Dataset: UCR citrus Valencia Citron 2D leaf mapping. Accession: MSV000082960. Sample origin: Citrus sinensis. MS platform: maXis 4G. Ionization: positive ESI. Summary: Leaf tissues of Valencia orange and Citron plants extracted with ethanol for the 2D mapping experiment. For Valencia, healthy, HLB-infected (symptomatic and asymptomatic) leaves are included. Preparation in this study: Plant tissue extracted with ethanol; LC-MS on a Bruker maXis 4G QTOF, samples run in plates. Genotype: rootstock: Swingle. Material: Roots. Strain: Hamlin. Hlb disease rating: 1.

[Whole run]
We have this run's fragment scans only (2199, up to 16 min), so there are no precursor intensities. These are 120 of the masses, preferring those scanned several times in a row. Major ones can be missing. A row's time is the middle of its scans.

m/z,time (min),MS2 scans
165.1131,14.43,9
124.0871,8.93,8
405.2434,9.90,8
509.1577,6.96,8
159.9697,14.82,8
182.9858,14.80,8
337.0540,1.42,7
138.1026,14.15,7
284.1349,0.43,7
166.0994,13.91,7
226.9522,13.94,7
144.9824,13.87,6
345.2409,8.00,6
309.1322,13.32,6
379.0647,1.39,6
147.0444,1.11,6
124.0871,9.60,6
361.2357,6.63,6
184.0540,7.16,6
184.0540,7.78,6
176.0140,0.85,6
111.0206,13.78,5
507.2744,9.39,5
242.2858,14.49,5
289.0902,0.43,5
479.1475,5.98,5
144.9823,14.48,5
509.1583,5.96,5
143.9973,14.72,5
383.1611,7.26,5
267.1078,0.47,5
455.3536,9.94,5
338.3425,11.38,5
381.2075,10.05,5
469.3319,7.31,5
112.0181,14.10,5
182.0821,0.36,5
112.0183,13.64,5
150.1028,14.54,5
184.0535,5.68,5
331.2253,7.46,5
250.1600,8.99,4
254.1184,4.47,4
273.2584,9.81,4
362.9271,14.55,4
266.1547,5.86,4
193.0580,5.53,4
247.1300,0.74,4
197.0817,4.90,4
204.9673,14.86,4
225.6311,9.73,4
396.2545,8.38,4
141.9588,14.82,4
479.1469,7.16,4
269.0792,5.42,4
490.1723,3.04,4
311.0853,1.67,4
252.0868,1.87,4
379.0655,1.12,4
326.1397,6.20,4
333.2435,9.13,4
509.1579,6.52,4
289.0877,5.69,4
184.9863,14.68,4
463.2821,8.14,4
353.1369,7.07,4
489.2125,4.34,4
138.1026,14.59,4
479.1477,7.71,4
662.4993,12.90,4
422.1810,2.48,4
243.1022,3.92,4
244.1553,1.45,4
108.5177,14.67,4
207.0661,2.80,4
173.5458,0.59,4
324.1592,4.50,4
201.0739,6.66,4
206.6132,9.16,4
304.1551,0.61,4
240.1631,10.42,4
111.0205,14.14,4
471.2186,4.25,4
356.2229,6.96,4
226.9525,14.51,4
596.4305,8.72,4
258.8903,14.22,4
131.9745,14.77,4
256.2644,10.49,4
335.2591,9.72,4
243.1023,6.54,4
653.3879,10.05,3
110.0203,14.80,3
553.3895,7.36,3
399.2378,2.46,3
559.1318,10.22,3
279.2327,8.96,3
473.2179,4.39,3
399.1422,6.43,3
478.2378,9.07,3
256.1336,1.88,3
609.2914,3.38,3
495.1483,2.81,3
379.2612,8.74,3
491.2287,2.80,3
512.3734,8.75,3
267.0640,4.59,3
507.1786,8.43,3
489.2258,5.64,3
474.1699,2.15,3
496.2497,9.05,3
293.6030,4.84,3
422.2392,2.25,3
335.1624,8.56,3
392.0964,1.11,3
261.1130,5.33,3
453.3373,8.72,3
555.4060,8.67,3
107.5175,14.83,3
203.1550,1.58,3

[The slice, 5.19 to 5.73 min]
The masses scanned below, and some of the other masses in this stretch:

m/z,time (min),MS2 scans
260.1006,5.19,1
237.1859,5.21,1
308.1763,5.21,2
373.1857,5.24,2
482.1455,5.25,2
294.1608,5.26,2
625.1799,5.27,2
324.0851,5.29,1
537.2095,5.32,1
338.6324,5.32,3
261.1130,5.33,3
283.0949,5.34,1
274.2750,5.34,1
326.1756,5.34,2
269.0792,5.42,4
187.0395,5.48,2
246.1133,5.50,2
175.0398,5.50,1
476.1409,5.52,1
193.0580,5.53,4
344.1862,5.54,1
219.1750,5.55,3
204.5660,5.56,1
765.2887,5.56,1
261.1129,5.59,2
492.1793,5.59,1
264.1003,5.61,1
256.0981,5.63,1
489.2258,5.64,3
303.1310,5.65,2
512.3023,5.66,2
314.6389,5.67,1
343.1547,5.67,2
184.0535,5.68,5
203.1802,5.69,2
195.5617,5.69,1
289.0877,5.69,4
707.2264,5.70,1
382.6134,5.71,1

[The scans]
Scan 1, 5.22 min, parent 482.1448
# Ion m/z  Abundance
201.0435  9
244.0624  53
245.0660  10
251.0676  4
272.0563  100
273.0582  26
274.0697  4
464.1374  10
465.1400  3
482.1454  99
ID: Ion C25H24NO9+, likely [M+H]+ of C25H23NO9; structure open. Confidence 0.95. Likely class: Benzodioxanes.
Annotated peaks: m/z 482.1454 precursor; m/z 464.1374 C25H22NO8+; m/z 272.0563 C14H10NO5+; m/z 244.0624 C13H10NO4+

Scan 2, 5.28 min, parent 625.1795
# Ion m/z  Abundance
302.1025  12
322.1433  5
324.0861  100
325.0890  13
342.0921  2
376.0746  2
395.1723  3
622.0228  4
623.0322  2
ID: Ion formula C32H30N2NaO10+; adduct and structure open. Confidence 0.98. Likely class: Quinolines and derivatives.

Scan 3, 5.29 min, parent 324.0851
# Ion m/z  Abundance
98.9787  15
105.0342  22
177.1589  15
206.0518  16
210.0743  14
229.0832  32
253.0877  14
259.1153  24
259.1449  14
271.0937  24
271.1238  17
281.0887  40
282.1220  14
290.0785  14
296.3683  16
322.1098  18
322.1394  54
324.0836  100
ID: Ion formula C16H15NNaO5+; adduct and structure open. This ion alone may not settle the call. Some main peaks are unassigned, so the spectrum may be mixed.

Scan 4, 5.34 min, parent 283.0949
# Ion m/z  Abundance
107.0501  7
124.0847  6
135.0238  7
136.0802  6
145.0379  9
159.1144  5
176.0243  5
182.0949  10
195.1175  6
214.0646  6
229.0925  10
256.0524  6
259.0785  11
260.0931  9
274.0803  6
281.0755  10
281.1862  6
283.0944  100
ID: Ion formula C15H16NaO4+; adduct and structure open. This ion alone may not settle the call.

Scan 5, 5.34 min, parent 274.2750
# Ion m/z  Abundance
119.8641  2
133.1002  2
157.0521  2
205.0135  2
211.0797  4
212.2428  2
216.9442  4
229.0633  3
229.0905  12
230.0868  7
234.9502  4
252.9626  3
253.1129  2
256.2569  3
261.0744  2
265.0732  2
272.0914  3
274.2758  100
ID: Best ion formula, uncertain: C16H36NO2+. This scan alone may not settle the call.

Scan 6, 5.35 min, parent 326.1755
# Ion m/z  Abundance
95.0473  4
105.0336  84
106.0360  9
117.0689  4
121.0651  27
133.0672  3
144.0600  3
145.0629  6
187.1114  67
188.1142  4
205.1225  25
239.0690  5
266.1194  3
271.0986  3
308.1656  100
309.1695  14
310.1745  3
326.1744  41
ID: Ion C20H24NO3+, likely [M+H]+ of C20H23NO3; structure open. Confidence 0.93.
Annotated peaks: m/z 326.1744 precursor; m/z 308.1656 C20H22NO2+; m/z 239.0690 C15H11O3+; m/z 205.1225 C13H17O2+; m/z 187.1114 C13H15O+; m/z 121.0651 C8H9O+; m/z 105.0336 C7H5O+

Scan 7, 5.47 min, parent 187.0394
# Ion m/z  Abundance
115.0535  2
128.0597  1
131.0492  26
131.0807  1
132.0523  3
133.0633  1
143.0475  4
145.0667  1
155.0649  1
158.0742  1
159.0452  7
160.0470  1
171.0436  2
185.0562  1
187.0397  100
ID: Ion formula C11H7O3+; adduct and structure open. Confidence 0.99. Likely class: Coumarins and derivatives.
Annotated peaks: m/z 187.0397 precursor; m/z 159.0452 C10H7O2+; m/z 131.0492 C9H7O+; m/z 115.0535 C9H7+

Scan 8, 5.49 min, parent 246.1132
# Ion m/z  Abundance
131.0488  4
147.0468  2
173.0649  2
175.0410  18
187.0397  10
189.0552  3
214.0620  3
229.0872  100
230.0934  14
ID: Ion formula C14H16NO3+; adduct and structure open. Confidence 1.00. Likely class: Coumarins and derivatives.
Annotated peaks: m/z 229.0872 C14H13O3+; m/z 187.0397 C11H7O3+; m/z 131.0488 C9H7O+

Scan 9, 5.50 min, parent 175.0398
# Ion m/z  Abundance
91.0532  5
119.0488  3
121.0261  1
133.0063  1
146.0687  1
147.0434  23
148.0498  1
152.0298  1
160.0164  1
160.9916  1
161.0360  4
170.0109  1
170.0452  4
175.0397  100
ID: Ion formula C10H7O3+; adduct and structure open. Confidence 1.00.
Annotated peaks: m/z 175.0397 precursor; m/z 147.0434 C9H7O2+; m/z 119.0488 C8H7O+; m/z 91.0532 C7H7+

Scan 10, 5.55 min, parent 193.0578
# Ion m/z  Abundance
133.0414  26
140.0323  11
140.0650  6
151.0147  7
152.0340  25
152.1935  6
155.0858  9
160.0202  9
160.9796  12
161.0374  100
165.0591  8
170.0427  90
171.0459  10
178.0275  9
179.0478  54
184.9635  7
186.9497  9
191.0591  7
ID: Reads as calcium adduct ion (CaC6H17O2S+). Confidence 0.59.

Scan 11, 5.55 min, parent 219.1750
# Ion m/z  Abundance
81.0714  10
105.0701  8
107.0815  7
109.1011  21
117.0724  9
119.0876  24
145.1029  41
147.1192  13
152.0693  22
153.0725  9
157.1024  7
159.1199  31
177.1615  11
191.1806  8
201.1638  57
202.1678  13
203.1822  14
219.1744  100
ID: Ion formula C15H23O+; adduct and structure open.

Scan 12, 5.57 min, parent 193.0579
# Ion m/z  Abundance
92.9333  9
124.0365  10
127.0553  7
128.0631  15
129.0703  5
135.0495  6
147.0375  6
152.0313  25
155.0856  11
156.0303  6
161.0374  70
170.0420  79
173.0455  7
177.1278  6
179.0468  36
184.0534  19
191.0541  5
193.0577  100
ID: Small ions: 129.0703 C10H9+.

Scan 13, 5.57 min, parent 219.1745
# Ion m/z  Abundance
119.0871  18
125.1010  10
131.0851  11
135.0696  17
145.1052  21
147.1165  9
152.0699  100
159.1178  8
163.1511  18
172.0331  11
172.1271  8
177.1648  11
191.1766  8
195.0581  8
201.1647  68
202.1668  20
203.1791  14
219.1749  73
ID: Ion formula C15H23O+; adduct and structure open.

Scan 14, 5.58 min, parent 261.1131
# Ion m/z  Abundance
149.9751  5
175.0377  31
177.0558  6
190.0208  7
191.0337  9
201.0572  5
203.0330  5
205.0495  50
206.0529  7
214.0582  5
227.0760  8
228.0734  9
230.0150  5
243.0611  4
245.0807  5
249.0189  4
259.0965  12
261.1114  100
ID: Ion C15H17O4+, likely [M+H]+ of C15H16O4; structure open. Confidence 0.78.
Annotated peaks: m/z 261.1114 precursor; m/z 245.0807 C14H13O4+; m/z 205.0495 C11H9O4+; m/z 203.0330 C11H7O4+; m/z 191.0337 C10H7O4+; m/z 177.0558 C10H9O3+; m/z 175.0377 C10H7O3+
Possible structures for C15H16O4 [M+H]+ (probability): 5-hydroxy-8-methoxy-3-(1-pentenyl)isocoumarin, CCCC=Cc1cc2c(O)ccc(OC)c2c(=O)o1 (14%); 8-hydroxy-5-methoxy-3-(1-pentenyl)isocoumarin, CCCC=Cc1cc2c(OC)ccc(O)c2c(=O)o1 (12%); Kanzonol Q, COc1c2c(cc3oc(=O)ccc13)OC(C)(C)CC2 (9%); 5-hydroxy-7-methoxy-6-(3-methylbut-2-enyl)chromen-2-one, COc1cc2oc(=O)ccc2c(O)c1CC=C(C)C (6%); none of these (59%)

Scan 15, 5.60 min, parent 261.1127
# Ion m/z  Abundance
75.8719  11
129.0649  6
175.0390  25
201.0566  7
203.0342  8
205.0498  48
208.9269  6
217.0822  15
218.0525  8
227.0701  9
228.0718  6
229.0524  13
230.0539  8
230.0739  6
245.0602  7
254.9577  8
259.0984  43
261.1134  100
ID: Best ion formula, uncertain: C15H17O4+.

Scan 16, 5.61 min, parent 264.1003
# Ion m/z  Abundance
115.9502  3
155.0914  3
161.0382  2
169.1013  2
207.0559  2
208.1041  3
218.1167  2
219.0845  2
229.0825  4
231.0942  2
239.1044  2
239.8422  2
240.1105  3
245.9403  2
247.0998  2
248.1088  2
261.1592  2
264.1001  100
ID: Best ion formula, uncertain: C15H15NNaO2+. This ion alone may not settle the call.

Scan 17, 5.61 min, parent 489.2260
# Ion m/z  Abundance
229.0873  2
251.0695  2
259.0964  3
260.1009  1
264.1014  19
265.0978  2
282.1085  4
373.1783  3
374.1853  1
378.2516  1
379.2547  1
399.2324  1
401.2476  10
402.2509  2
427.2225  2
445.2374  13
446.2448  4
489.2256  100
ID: Ion C28H34NaO6+, likely [M+Na]+ of C28H34O6; structure open. This scan alone may not settle the call. Confidence 0.81.
Annotated peaks: m/z 489.2256 precursor; m/z 445.2374 C27H34NaO4+; m/z 427.2225 C27H32NaO3+; m/z 229.0873 C14H13O3+

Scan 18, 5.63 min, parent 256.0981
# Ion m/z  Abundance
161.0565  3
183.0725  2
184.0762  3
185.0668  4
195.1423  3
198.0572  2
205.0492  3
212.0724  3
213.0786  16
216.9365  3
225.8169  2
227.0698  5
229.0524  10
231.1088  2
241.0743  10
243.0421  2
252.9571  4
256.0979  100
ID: Best ion formula, uncertain: C15H14NO3+.

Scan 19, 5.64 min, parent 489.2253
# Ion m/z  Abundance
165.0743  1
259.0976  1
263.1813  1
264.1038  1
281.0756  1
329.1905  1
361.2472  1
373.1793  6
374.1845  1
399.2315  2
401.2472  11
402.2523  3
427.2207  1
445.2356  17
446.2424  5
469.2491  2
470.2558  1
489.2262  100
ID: Ion C28H34NaO6+, likely [M+Na]+ of C28H34O6; structure open. Confidence 0.86.
Annotated peaks: m/z 489.2262 precursor; m/z 445.2356 C27H34NaO4+; m/z 263.1813 C20H23+; m/z 259.0976 C15H15O4+

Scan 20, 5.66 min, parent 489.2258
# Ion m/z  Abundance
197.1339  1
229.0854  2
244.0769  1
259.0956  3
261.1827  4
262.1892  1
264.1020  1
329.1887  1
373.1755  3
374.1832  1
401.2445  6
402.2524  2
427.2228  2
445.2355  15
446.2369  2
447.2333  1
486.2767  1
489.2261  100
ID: Ion C28H34NaO6+, likely [M+Na]+ of C28H34O6; structure open. Confidence 0.83.
Annotated peaks: m/z 489.2261 precursor; m/z 445.2355 C27H34NaO4+; m/z 427.2228 C27H32NaO3+; m/z 373.1755 C23H26NaO3+; m/z 261.1827 C15H26NaO2+; m/z 197.1339 C15H17+

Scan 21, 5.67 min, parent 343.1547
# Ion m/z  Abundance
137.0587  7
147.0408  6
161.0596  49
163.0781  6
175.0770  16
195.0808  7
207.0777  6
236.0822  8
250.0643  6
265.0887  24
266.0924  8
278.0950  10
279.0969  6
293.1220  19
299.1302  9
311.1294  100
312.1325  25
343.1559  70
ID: Ion C20H23O5+, likely [M+H]+ of C20H22O5; structure open. Confidence 0.90.
Annotated peaks: m/z 343.1559 precursor; m/z 311.1294 C19H19O4+; m/z 299.1302 C18H19O4+; m/z 195.0808 C14H11O+; m/z 175.0770 C11H11O2+; m/z 161.0596 C10H9O2+; m/z 137.0587 C8H9O2+

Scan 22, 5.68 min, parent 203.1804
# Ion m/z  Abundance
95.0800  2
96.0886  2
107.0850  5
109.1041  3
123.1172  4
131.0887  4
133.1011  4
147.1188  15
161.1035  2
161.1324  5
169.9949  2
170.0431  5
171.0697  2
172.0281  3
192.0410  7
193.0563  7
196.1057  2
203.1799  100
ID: Best ion formula, uncertain: C15H23+.

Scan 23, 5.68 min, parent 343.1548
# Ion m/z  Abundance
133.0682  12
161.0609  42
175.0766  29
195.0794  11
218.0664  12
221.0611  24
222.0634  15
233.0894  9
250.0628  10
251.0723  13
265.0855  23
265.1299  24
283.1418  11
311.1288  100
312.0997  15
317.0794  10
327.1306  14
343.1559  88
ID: Best ion formula, uncertain: C20H23O5+. Confidence 0.79.
Annotated peaks: m/z 343.1559 precursor; m/z 311.1288 C19H19O4+; m/z 265.0855 C17H13O3+; m/z 195.0794 C14H11O+; m/z 175.0766 C11H11O2+; m/z 161.0609 C10H9O2+

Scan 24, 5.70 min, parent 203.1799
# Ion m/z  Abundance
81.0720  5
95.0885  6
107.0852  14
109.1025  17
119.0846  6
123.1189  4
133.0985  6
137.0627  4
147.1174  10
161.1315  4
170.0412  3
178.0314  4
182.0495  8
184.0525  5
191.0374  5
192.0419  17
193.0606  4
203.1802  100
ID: Ion formula C15H23+; adduct and structure open.

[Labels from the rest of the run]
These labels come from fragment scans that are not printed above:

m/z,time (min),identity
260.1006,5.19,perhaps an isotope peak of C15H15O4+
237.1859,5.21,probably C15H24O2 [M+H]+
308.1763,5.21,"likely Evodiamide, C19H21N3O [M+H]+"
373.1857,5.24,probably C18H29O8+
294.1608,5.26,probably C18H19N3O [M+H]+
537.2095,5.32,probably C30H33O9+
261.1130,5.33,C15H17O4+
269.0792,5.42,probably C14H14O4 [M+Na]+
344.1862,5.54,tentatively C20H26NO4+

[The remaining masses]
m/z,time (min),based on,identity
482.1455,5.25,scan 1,probably C25H23NO9 [M+H]+
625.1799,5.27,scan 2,C32H30N2NaO10+
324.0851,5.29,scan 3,probably C16H15NNaO5+ (the spectrum may be mixed)
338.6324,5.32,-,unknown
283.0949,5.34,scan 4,probably C15H16NaO4+
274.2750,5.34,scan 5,tentatively C16H36NO2+
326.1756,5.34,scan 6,probably C20H23NO3 [M+H]+
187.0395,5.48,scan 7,C11H7O3+
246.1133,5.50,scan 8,C14H16NO3+
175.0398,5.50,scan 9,C10H7O3+
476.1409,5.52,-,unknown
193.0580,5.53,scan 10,probably a calcium adduct ion
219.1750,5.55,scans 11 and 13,probably C15H23O+
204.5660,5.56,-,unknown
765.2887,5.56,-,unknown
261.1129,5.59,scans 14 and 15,probably C15H16O4 [M+H]+
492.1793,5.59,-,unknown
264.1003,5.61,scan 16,tentatively C15H15NNaO2+
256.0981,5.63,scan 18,tentatively C15H14NO3+
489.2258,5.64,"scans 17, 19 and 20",probably C28H34O6 [M+Na]+
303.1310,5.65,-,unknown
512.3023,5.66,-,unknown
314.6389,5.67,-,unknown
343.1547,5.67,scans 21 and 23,probably C20H22O5 [M+H]+
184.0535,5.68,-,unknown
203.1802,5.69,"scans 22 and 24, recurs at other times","tentatively C15H23+ (perhaps background, or a peak's tail)"
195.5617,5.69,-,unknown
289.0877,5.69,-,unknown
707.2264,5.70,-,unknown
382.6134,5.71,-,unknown